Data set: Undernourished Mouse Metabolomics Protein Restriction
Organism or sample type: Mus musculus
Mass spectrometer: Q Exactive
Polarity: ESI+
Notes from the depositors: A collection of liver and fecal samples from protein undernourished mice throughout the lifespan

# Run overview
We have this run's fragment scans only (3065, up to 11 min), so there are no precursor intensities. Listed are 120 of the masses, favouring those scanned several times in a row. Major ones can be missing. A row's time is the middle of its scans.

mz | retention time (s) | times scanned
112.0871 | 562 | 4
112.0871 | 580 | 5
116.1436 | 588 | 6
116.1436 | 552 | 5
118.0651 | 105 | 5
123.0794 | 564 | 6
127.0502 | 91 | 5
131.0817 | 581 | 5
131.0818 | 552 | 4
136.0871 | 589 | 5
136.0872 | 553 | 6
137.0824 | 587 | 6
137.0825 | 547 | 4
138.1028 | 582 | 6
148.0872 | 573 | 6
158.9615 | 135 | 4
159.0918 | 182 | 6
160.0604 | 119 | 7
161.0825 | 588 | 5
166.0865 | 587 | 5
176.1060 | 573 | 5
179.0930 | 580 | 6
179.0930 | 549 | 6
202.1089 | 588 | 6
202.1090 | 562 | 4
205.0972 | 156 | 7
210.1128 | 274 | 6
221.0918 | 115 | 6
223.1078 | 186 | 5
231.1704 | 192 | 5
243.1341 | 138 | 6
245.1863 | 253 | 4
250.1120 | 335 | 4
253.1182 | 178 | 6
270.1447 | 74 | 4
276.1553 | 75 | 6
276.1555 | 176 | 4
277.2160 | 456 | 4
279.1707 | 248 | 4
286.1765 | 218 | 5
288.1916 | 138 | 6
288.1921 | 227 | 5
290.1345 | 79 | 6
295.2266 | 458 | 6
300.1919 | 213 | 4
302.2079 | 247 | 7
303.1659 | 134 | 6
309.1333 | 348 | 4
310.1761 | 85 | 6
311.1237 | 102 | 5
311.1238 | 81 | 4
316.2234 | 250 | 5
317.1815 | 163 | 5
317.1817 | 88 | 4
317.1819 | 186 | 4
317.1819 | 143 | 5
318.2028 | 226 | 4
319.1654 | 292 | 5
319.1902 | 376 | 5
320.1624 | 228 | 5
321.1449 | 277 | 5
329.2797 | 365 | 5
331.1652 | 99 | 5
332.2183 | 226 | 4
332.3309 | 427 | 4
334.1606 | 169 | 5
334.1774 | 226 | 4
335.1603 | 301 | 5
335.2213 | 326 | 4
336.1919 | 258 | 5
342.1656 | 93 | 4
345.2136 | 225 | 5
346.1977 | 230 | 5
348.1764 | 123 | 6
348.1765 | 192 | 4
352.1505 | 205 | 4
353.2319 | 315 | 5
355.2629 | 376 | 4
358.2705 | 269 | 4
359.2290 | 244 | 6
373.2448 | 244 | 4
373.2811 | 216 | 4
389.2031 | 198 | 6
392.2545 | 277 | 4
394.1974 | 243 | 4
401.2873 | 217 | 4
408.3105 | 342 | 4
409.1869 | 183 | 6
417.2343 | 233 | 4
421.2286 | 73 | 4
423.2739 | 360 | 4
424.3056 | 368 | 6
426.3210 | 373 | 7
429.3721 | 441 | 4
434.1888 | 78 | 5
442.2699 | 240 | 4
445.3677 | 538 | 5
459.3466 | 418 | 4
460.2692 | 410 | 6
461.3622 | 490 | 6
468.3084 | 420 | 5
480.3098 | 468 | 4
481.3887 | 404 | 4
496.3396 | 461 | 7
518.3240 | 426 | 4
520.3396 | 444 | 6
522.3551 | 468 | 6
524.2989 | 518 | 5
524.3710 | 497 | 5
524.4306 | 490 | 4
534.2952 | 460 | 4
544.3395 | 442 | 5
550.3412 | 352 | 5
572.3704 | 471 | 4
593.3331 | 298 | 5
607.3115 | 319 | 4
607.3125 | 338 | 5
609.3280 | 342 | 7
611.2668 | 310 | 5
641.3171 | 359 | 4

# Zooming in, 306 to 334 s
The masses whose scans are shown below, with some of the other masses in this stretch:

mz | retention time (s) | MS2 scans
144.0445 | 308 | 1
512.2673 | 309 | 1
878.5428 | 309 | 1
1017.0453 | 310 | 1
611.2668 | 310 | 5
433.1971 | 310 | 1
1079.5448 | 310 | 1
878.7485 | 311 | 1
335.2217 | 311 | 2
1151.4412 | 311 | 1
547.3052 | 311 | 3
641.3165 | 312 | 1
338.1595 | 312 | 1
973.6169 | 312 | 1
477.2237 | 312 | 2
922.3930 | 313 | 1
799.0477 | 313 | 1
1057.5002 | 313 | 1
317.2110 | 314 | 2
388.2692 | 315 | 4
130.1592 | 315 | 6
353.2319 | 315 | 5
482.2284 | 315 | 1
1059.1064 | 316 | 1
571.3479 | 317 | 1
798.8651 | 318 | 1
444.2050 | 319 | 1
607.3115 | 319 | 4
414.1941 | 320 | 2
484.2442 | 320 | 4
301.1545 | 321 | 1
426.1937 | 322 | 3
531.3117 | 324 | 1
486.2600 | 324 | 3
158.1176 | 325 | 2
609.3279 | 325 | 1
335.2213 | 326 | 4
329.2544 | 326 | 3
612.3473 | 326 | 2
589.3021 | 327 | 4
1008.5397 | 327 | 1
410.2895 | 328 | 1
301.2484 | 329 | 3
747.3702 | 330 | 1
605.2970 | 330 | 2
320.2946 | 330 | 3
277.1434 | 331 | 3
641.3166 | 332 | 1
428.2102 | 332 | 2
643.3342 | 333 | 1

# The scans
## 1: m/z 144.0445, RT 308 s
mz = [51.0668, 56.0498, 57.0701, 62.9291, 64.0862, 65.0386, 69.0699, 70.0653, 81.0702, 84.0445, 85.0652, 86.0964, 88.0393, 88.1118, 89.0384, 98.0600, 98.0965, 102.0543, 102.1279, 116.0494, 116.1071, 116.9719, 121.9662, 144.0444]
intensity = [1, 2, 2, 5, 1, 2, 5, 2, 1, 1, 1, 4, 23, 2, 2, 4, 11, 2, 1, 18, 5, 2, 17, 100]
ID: Tentative composition C9H6NO+. The call may need more than this one scan.

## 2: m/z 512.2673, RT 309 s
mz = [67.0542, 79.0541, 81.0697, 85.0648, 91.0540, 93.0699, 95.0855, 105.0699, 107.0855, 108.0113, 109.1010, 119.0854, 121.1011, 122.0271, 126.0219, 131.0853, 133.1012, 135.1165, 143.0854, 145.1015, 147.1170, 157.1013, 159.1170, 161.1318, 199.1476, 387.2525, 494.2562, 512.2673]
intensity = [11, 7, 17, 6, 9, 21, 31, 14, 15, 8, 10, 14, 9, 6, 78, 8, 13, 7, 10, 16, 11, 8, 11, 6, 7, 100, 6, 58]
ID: C26H42NO7S+; most likely C26H41NO7S as [M+H]+. No structure assigned. (p = 0.81).
Peaks:
- 512.2673 = C26H42NO7S+ (precursor)
- 494.2562 = C26H40NO6S+
- 387.2525 = C24H35O4+
- 199.1476 = C15H19+
- 161.1318 = C12H17+
- 159.1170 = C12H15+
- 157.1013 = C12H13+
- 147.1170 = C11H15+
- 145.1015 = C11H13+
- 143.0854 = C11H11+
- 135.1165 = C10H15+
- 133.1012 = C10H13+
- 131.0853 = C10H11+
- 126.0219 = C2H8NO3S+
- 122.0271 = C3H8NO2S+
- 121.1011 = C9H13+
- 119.0854 = C9H11+
- 109.1010 = C8H13+
- 108.0113 = C2H6NO2S+
- 107.0855 = C8H11+
- 105.0699 = C8H9+
- 95.0855 = C7H11+
- 93.0699 = C7H9+
- 91.0540 = C7H7+
- 85.0648 = C5H9O+
- 81.0697 = C6H9+
- 79.0541 = C6H7+
- 67.0542 = C5H7+

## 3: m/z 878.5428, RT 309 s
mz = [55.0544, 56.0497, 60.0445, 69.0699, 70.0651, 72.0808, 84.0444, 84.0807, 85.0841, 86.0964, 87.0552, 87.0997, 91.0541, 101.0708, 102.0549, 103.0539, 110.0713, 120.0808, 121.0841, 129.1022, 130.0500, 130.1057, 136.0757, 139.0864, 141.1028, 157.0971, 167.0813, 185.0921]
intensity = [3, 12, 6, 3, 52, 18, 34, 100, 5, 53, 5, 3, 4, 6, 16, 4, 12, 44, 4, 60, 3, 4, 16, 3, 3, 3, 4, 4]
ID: Low-mass fragments fit 136.0757 C8H10NO+, 129.1022 C6H13N2O+, 120.0808 C8H10N+, 110.0713 C5H8N3+, 102.0549 C4H8NO2+, 101.0708 C4H9N2O+, 86.0964 C5H12N+, 84.0807 C5H10N+, 84.0444 C4H6NO+, 72.0808 C4H10N+, 70.0651 C4H8N+, 60.0445 C2H6NO+, 56.0497 C3H6N+.

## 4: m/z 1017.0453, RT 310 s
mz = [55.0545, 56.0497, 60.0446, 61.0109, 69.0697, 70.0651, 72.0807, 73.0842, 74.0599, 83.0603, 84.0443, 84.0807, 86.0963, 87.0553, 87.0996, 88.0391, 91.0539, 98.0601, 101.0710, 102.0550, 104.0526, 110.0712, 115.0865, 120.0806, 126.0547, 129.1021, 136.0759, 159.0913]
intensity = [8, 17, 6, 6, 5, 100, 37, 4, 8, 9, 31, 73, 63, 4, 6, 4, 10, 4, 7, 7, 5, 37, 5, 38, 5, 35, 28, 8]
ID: Low-mass fragments fit 159.0913 C10H11N2+, 136.0759 C8H10NO+, 129.1021 C6H13N2O+, 126.0547 C6H8NO2+, 120.0806 C8H10N+, 110.0712 C5H8N3+, 102.0550 C4H8NO2+, 101.0710 C4H9N2O+, 91.0539 C7H7+, 86.0963 C5H12N+, 84.0807 C5H10N+, 84.0443 C4H6NO+, 83.0603 C4H7N2+, 74.0599 C3H8NO+, 72.0807 C4H10N+, 70.0651 C4H8N+, 60.0446 C2H6NO+, 56.0497 C3H6N+, 55.0545 C4H7+.

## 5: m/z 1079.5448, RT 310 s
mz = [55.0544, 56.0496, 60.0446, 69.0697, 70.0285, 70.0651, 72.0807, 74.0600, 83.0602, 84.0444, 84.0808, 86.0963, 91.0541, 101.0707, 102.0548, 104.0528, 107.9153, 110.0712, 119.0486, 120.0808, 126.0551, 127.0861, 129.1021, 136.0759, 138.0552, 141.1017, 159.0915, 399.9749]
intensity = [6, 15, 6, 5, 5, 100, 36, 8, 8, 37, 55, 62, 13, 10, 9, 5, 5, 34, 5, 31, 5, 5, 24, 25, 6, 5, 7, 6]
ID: Low-mass fragments fit 159.0915 C10H11N2+, 138.0552 C7H8NO2+, 136.0759 C8H10NO+, 129.1021 C6H13N2O+, 126.0551 C6H8NO2+, 120.0808 C8H10N+, 110.0712 C5H8N3+, 102.0548 C4H8NO2+, 101.0707 C4H9N2O+, 91.0541 C7H7+, 86.0963 C5H12N+, 84.0808 C5H10N+, 84.0444 C4H6NO+, 83.0602 C4H7N2+, 74.0600 C3H8NO+, 72.0807 C4H10N+, 70.0651 C4H8N+, 70.0285 C3H4NO+, 60.0446 C2H6NO+, 56.0496 C3H6N+, 55.0544 C4H7+.

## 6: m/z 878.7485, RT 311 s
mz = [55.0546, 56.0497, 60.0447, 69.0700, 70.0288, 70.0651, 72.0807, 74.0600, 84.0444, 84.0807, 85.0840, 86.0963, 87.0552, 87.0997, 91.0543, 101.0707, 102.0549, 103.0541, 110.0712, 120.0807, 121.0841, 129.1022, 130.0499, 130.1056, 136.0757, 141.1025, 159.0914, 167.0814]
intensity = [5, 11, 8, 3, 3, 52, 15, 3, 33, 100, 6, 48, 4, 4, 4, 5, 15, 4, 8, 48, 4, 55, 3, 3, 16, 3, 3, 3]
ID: Low-mass fragments fit 136.0757 C8H10NO+, 129.1022 C6H13N2O+, 120.0807 C8H10N+, 110.0712 C5H8N3+, 102.0549 C4H8NO2+, 86.0963 C5H12N+, 84.0807 C5H10N+, 84.0444 C4H6NO+, 72.0807 C4H10N+, 70.0651 C4H8N+, 60.0447 C2H6NO+, 56.0497 C3H6N+.

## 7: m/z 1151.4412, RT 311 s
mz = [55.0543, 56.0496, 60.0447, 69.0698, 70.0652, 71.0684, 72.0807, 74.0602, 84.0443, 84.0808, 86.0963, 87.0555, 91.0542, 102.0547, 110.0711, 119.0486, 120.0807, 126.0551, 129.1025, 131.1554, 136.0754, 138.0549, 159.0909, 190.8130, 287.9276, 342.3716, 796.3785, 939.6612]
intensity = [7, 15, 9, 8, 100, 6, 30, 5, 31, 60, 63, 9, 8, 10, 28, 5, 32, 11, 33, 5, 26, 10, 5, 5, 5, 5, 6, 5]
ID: Low-mass fragments fit 138.0549 C7H8NO2+, 136.0754 C8H10NO+, 129.1025 C6H13N2O+, 126.0551 C6H8NO2+, 120.0807 C8H10N+, 110.0711 C5H8N3+, 102.0547 C4H8NO2+, 91.0542 C7H7+, 87.0555 C3H7N2O+, 86.0963 C5H12N+, 84.0808 C5H10N+, 84.0443 C4H6NO+, 74.0602 C3H8NO+, 72.0807 C4H10N+, 70.0652 C4H8N+, 69.0698 C5H9+, 60.0447 C2H6NO+, 56.0496 C3H6N+, 55.0543 C4H7+.

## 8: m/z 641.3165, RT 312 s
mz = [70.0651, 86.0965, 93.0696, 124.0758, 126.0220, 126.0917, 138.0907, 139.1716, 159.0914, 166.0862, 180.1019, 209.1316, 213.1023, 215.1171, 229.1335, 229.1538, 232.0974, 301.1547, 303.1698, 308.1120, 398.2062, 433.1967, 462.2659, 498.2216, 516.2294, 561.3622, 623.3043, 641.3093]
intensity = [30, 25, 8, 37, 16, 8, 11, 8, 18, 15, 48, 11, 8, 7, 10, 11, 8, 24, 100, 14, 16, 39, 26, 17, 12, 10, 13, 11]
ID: Precursor loses H2O to 623.3043. Low-mass fragments fit 159.0914 C10H11N2+, 126.0917 C7H12NO+, 124.0758 C7H10NO+, 93.0696 C7H9+, 86.0965 C5H12N+, 70.0651 C4H8N+.

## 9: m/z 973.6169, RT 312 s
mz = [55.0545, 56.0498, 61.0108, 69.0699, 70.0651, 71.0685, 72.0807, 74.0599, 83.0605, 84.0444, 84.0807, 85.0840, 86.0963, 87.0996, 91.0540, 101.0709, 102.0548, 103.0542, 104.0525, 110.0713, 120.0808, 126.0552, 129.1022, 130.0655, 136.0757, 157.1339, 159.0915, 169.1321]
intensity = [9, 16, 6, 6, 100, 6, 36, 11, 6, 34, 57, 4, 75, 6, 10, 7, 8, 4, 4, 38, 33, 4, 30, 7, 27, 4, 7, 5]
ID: Low-mass fragments fit 159.0915 C10H11N2+, 136.0757 C8H10NO+, 130.0655 C9H8N+, 129.1022 C6H13N2O+, 120.0808 C8H10N+, 110.0713 C5H8N3+, 102.0548 C4H8NO2+, 101.0709 C4H9N2O+, 91.0540 C7H7+, 86.0963 C5H12N+, 84.0807 C5H10N+, 84.0444 C4H6NO+, 83.0605 C4H7N2+, 74.0599 C3H8NO+, 72.0807 C4H10N+, 70.0651 C4H8N+, 69.0699 C5H9+, 56.0498 C3H6N+, 55.0545 C4H7+.

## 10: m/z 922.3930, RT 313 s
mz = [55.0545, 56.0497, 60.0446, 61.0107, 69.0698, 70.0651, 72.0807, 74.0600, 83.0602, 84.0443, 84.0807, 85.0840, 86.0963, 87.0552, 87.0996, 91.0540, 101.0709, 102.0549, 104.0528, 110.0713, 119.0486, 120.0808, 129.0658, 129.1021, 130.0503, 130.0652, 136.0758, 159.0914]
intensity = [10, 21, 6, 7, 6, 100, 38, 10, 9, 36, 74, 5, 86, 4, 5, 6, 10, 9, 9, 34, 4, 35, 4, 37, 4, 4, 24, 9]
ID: Low-mass fragments fit 159.0914 C10H11N2+, 136.0758 C8H10NO+, 129.1021 C6H13N2O+, 120.0808 C8H10N+, 110.0713 C5H8N3+, 102.0549 C4H8NO2+, 101.0709 C4H9N2O+, 91.0540 C7H7+, 86.0963 C5H12N+, 84.0807 C5H10N+, 84.0443 C4H6NO+, 83.0602 C4H7N2+, 74.0600 C3H8NO+, 72.0807 C4H10N+, 70.0651 C4H8N+, 69.0698 C5H9+, 60.0446 C2H6NO+, 56.0497 C3H6N+, 55.0545 C4H7+.

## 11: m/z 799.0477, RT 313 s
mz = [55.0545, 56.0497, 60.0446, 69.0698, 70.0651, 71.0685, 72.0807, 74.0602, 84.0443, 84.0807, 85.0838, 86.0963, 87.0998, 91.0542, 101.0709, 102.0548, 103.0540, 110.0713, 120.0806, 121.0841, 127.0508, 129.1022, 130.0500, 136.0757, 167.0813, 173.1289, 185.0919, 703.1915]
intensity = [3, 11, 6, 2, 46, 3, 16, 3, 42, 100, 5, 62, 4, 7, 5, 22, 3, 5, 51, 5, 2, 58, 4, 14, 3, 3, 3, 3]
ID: Low-mass fragments fit 136.0757 C8H10NO+, 129.1022 C6H13N2O+, 120.0806 C8H10N+, 110.0713 C5H8N3+, 102.0548 C4H8NO2+, 91.0542 C7H7+, 86.0963 C5H12N+, 84.0807 C5H10N+, 84.0443 C4H6NO+, 72.0807 C4H10N+, 70.0651 C4H8N+, 60.0446 C2H6NO+, 56.0497 C3H6N+.

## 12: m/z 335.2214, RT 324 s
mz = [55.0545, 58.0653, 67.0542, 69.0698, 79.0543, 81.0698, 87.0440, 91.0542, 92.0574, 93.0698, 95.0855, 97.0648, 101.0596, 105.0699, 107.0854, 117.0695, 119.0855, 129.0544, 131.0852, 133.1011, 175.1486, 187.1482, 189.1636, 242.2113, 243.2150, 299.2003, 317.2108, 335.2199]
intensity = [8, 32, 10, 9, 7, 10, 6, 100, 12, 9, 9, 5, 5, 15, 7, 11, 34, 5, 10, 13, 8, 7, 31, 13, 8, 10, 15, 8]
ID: Ion formula C20H31O4+; adduct and structure open. (p = 1.00).
Possible structures for C20H32O5 [M+H-H2O]+ (probability):
- PGI2, CCCCCC(O)C=CC1C(O)CC2OC(=CCCCC(=O)O)CC21: 0.28
- CCCCCC(O)C=CC1C(O)CC2OC(=CCCC(=O)O)CCC21: 0.06
- something else: 0.66
Peaks:
- 335.2199 = C20H31O4+ (precursor)
- 317.2108 = C20H29O3+
- 299.2003 = C20H27O2+
- 189.1636 = C14H21+
- 187.1482 = C14H19+
- 175.1486 = C13H19+
- 133.1011 = C10H13+
- 131.0852 = C10H11+
- 129.0544 = C6H9O3+
- 119.0855 = C9H11+
- 117.0695 = C9H9+
- 107.0854 = C8H11+
- 105.0699 = C8H9+
- 101.0596 = C5H9O2+
- 97.0648 = C6H9O+
- 95.0855 = C7H11+
- 93.0698 = C7H9+
- 91.0542 = C7H7+
- 87.0440 = C4H7O2+
- 81.0698 = C6H9+
- 79.0543 = C6H7+
- 69.0698 = C5H9+
- 67.0542 = C5H7+
- 55.0545 = C4H7+

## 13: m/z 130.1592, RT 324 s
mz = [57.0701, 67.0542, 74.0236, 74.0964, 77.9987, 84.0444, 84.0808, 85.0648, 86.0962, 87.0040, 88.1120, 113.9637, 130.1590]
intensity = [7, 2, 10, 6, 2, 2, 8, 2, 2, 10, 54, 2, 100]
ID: Ion formula C8H20N+; adduct and structure open. (p = 1.00).
Peaks:
- 130.1590 = C8H20N+ (precursor)
- 88.1120 = C5H14N+
- 86.0962 = C5H12N+
- 74.0964 = C4H12N+
- 57.0701 = C4H9+

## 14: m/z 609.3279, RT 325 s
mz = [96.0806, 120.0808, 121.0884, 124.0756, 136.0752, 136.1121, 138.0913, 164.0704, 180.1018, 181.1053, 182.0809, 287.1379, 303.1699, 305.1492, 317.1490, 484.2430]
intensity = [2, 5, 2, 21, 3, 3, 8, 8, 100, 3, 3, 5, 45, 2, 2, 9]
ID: C33H45N4O7+; most likely C33H44N4O7 as [M+H]+. No structure assigned. (p = 0.95). Class: Tetrapyrroles and derivatives.
Peaks:
- 484.2430 = C26H34N3O6+
- 303.1699 = C17H23N2O3+
- 287.1379 = C16H19N2O3+
- 180.1018 = C10H14NO2+
- 164.0704 = C9H10NO2+
- 138.0913 = C8H12NO+
- 124.0756 = C7H10NO+
- 120.0808 = C8H10N+

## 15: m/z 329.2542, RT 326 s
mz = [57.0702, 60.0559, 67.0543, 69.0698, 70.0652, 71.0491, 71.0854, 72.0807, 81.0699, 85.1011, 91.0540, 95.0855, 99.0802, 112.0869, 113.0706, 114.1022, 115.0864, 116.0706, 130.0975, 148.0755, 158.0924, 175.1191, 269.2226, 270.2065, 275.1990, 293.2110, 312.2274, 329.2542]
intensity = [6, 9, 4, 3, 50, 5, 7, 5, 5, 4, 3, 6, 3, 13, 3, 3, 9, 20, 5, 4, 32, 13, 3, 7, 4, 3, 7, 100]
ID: C16H32N4O3, seen as [M+H]+. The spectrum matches C10:0 N-Acyl Arginine, CCCCCCCCCC(=O)NC(CCCN=C(N)N)C(=O)O (MSI level 2). Stereochemistry is not determined.
Peaks:
- 329.2542 = C16H33N4O3+ (precursor)
- 312.2274 = C16H30N3O3+
- 270.2065 = C15H28NO3+
- 269.2226 = C15H29N2O2+
- 175.1191 = C6H15N4O2+
- 158.0924 = C6H12N3O2+
- 130.0975 = C5H12N3O+
- 116.0706 = C5H10NO2+
- 115.0864 = C5H11N2O+
- 114.1022 = C5H12N3+
- 113.0706 = C5H9N2O+
- 112.0869 = C5H10N3+
- 95.0855 = C7H11+
- 85.1011 = C6H13+
- 81.0699 = C6H9+
- 72.0807 = C4H10N+
- 71.0854 = C5H11+
- 71.0491 = C4H7O+
- 70.0652 = C4H8N+
- 69.0698 = C5H9+
- 67.0543 = C5H7+
- 57.0702 = C4H9+

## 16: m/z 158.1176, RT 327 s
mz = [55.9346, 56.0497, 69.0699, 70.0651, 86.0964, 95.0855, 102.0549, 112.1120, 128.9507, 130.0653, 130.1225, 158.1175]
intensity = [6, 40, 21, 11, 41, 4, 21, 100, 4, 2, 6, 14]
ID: C8H16NO2+; most likely C8H15NO2 as [M+H]+. No structure assigned. (p = 0.87).
Possible structures for C8H15NO2 [M+H]+ (probability):
- 2-(ethenylamino)-4-methylpentanoic acid, C=CNC(CC(C)C)C(=O)O: 0.13
- 2-methyl-4-(2-methylpropyl)-1,3-oxazolidin-5-one, CC(C)CC1NC(C)OC1=O: 0.04
- something else: 0.83
Peaks:
- 158.1175 = C8H16NO2+ (precursor)
- 130.1225 = C7H16NO+
- 112.1120 = C7H14N+
- 102.0549 = C4H8NO2+
- 86.0964 = C5H12N+
- 70.0651 = C4H8N+
- 69.0699 = C5H9+
- 56.0497 = C3H6N+

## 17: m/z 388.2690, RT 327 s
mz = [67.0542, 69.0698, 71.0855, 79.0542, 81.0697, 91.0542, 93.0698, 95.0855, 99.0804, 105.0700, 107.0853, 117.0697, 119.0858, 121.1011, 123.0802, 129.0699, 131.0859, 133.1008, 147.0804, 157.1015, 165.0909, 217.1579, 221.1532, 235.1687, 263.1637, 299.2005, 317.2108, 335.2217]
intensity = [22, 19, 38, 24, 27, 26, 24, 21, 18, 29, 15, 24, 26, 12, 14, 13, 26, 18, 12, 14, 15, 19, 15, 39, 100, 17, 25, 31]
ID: C20H38NO6+; most likely C20H34O6 as [M+NH4]+. No structure assigned. (p = 0.90).
Possible structures for C20H34O6 [M+NH4]+ (probability):
- CCCCCC(=O)CCC1OC(O)CC(O)C1CC=CCCCC(=O)O: 0.15
- CCCCCC1OC(C(O)C=CC(O)CC=CCCCC(=O)O)CC1O: 0.05
- CCCCCC(O)C1CC(O)C(C=CC(O)CC=CCCCC(=O)O)O1: 0.04
- something else: 0.76
Peaks:
- 335.2217 = C20H31O4+
- 317.2108 = C20H29O3+
- 299.2005 = C20H27O2+
- 165.0909 = C10H13O2+
- 157.1015 = C12H13+
- 147.0804 = C10H11O+
- 133.1008 = C10H13+
- 131.0859 = C10H11+
- 129.0699 = C10H9+
- 123.0802 = C8H11O+
- 121.1011 = C9H13+
- 119.0858 = C9H11+
- 117.0697 = C9H9+
- 107.0853 = C8H11+
- 105.0700 = C8H9+
- 99.0804 = C6H11O+
- 95.0855 = C7H11+
- 93.0698 = C7H9+
- 91.0542 = C7H7+
- 81.0697 = C6H9+
- 79.0542 = C6H7+
- 71.0855 = C5H11+
- 69.0698 = C5H9+
- 67.0542 = C5H7+

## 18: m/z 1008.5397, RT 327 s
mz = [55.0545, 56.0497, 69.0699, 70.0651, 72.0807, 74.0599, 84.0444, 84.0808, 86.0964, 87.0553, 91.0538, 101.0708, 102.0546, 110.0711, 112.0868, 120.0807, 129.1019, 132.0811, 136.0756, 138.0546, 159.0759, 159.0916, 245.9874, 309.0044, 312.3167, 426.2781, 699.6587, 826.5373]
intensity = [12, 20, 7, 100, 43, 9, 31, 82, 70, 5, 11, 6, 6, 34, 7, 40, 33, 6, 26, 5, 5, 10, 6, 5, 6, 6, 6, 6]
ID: Low-mass fragments fit 159.0916 C10H11N2+, 159.0759 C6H11N2O3+, 138.0546 C7H8NO2+, 136.0756 C8H10NO+, 132.0811 C9H10N+, 129.1019 C6H13N2O+, 120.0807 C8H10N+, 112.0868 C5H10N3+, 110.0711 C5H8N3+, 102.0546 C4H8NO2+, 101.0708 C4H9N2O+, 91.0538 C7H7+, 87.0553 C3H7N2O+, 86.0964 C5H12N+, 84.0808 C5H10N+, 84.0444 C4H6NO+, 74.0599 C3H8NO+, 72.0807 C4H10N+, 70.0651 C4H8N+, 69.0699 C5H9+, 56.0497 C3H6N+, 55.0545 C4H7+.

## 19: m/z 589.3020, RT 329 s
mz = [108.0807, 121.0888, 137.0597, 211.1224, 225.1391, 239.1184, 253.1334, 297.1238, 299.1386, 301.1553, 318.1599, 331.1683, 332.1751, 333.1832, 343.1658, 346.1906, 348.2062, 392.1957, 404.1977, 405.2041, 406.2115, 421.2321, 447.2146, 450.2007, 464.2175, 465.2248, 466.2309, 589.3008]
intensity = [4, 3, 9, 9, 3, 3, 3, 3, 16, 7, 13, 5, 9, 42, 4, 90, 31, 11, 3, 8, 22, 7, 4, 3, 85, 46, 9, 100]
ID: C33H41N4O6+; most likely C33H40N4O6 as [M+H]+. No structure assigned. (p = 0.85).
Possible structures for C33H40N4O6 [M+H]+ (probability):
- CC=C1C(=CC2=NC(=Cc3[nH]c(CC4NC(=O)C(CC)=C4C)c(C)c3CCC(=O)O)C(CCC(=O)O)=C2C)NC(=O)C1C (in silico): 0.10
- something else: 0.90
Peaks:
- 589.3008 = C33H41N4O6+ (precursor)
- 464.2175 = C26H30N3O5+
- 421.2321 = C22H33N2O6+
- 406.2115 = C24H28N3O3+
- 392.1957 = C23H26N3O3+
- 348.2062 = C22H26N3O+
- 346.1906 = C22H24N3O+
- 343.1658 = C19H23N2O4+
- 332.1751 = C21H22N3O+
- 331.1683 = C23H23O2+
- 318.1599 = C20H20N3O+
- 301.1553 = C17H21N2O3+
- 299.1386 = C17H19N2O3+
- 211.1224 = C14H15N2+
- 137.0597 = C8H9O2+
- 108.0807 = C7H10N+

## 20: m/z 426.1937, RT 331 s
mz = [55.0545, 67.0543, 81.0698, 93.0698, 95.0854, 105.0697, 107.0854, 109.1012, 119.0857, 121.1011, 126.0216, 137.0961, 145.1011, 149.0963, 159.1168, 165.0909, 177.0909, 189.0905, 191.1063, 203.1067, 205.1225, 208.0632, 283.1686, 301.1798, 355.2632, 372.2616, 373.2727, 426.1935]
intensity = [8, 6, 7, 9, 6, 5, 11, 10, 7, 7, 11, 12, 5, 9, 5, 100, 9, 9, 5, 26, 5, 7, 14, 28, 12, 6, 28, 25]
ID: Tentative composition C21H32NO6S+. (p = 0.65).
Peaks:
- 426.1935 = C21H32NO6S+ (precursor)
- 301.1798 = C19H25O3+
- 283.1686 = C19H23O2+
- 208.0632 = C7H14NO4S+
- 205.1225 = C13H17O2+
- 203.1067 = C13H15O2+
- 191.1063 = C12H15O2+
- 189.0905 = C12H13O2+
- 177.0909 = C11H13O2+
- 165.0909 = C10H13O2+
- 159.1168 = C12H15+
- 149.0963 = C10H13O+
- 145.1011 = C11H13+
- 137.0961 = C9H13O+
- 126.0216 = C2H8NO3S+
- 121.1011 = C9H13+
- 119.0857 = C9H11+
- 109.1012 = C8H13+
- 107.0854 = C8H11+
- 105.0697 = C8H9+
- 95.0854 = C7H11+
- 93.0698 = C7H9+
- 81.0698 = C6H9+
- 67.0543 = C5H7+
- 55.0545 = C4H7+

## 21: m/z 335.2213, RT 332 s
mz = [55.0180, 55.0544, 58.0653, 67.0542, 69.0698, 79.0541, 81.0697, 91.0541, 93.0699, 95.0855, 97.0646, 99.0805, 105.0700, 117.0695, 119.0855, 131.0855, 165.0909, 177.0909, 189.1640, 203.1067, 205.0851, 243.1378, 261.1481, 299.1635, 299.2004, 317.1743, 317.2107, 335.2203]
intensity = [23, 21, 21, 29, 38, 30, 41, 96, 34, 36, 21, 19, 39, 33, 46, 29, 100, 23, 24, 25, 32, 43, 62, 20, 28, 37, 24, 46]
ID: Ion formula C20H31O4+; adduct and structure open. (p = 0.99).
Peaks:
- 335.2203 = C20H31O4+ (precursor)
- 317.2107 = C20H29O3+
- 299.2004 = C20H27O2+
- 261.1481 = C16H21O3+
- 205.0851 = C12H13O3+
- 203.1067 = C13H15O2+
- 189.1640 = C14H21+
- 177.0909 = C11H13O2+
- 165.0909 = C10H13O2+
- 131.0855 = C10H11+
- 119.0855 = C9H11+
- 117.0695 = C9H9+
- 105.0700 = C8H9+
- 99.0805 = C6H11O+
- 97.0646 = C6H9O+
- 95.0855 = C7H11+
- 93.0699 = C7H9+
- 91.0541 = C7H7+
- 81.0697 = C6H9+
- 79.0541 = C6H7+
- 69.0698 = C5H9+
- 67.0542 = C5H7+
- 55.0544 = C4H7+
- 55.0180 = C3H3O+

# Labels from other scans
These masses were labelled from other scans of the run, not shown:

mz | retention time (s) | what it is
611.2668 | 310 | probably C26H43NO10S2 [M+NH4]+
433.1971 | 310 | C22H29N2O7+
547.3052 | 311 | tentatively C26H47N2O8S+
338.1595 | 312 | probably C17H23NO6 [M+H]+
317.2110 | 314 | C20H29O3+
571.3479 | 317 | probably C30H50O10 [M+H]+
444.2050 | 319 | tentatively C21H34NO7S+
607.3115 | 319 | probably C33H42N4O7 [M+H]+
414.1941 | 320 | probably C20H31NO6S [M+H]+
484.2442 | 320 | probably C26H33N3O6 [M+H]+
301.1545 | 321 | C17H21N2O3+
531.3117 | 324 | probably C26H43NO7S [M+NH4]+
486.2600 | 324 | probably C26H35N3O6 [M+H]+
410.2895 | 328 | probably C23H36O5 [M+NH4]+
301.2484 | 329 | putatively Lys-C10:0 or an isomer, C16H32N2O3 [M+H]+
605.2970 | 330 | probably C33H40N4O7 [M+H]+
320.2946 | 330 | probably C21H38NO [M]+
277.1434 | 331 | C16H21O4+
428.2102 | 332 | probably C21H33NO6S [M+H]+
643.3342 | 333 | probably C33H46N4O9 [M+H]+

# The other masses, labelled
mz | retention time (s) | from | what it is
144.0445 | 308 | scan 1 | tentatively C9H6NO+
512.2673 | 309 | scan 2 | probably C26H41NO7S [M+H]+
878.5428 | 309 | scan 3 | not assigned
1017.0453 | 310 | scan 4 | not assigned
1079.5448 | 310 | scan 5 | not assigned
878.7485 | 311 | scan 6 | not assigned
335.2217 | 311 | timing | probably [M+H-2H2O]+ of the molecule that gives 388.2692 (C20H34O6)
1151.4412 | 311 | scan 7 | not assigned
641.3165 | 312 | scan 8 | not assigned
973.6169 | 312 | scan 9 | not assigned
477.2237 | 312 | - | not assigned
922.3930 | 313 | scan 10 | not assigned
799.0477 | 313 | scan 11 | not assigned
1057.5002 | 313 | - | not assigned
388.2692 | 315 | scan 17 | probably C20H34O6 [M+NH4]+
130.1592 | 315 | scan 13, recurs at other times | C8H20N+ (perhaps background, or a peak's tail)
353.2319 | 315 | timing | probably [M+H-H2O]+ of the molecule that gives 388.2692 (C20H34O6)
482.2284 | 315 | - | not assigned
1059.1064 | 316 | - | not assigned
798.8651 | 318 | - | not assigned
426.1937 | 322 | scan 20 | tentatively C21H32NO6S+
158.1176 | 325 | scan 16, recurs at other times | probably C8H15NO2 [M+H]+ (perhaps background, or a peak's tail)
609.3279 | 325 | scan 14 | probably C33H44N4O7 [M+H]+
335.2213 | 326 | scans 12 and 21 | C20H31O4+
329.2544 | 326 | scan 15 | putatively C10:0 N-Acyl Arginine, C16H32N4O3 [M+H]+
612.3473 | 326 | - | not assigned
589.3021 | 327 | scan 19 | probably C33H40N4O6 [M+H]+
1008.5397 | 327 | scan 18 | not assigned
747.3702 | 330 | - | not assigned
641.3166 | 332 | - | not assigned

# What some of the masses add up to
- At 315 s, 3 masses probably come from one molecule, C20H34O6: 388.2692 [M+NH4]+, 353.2319 [M+H-H2O]+ and 335.2217 [M+H-2H2O]+.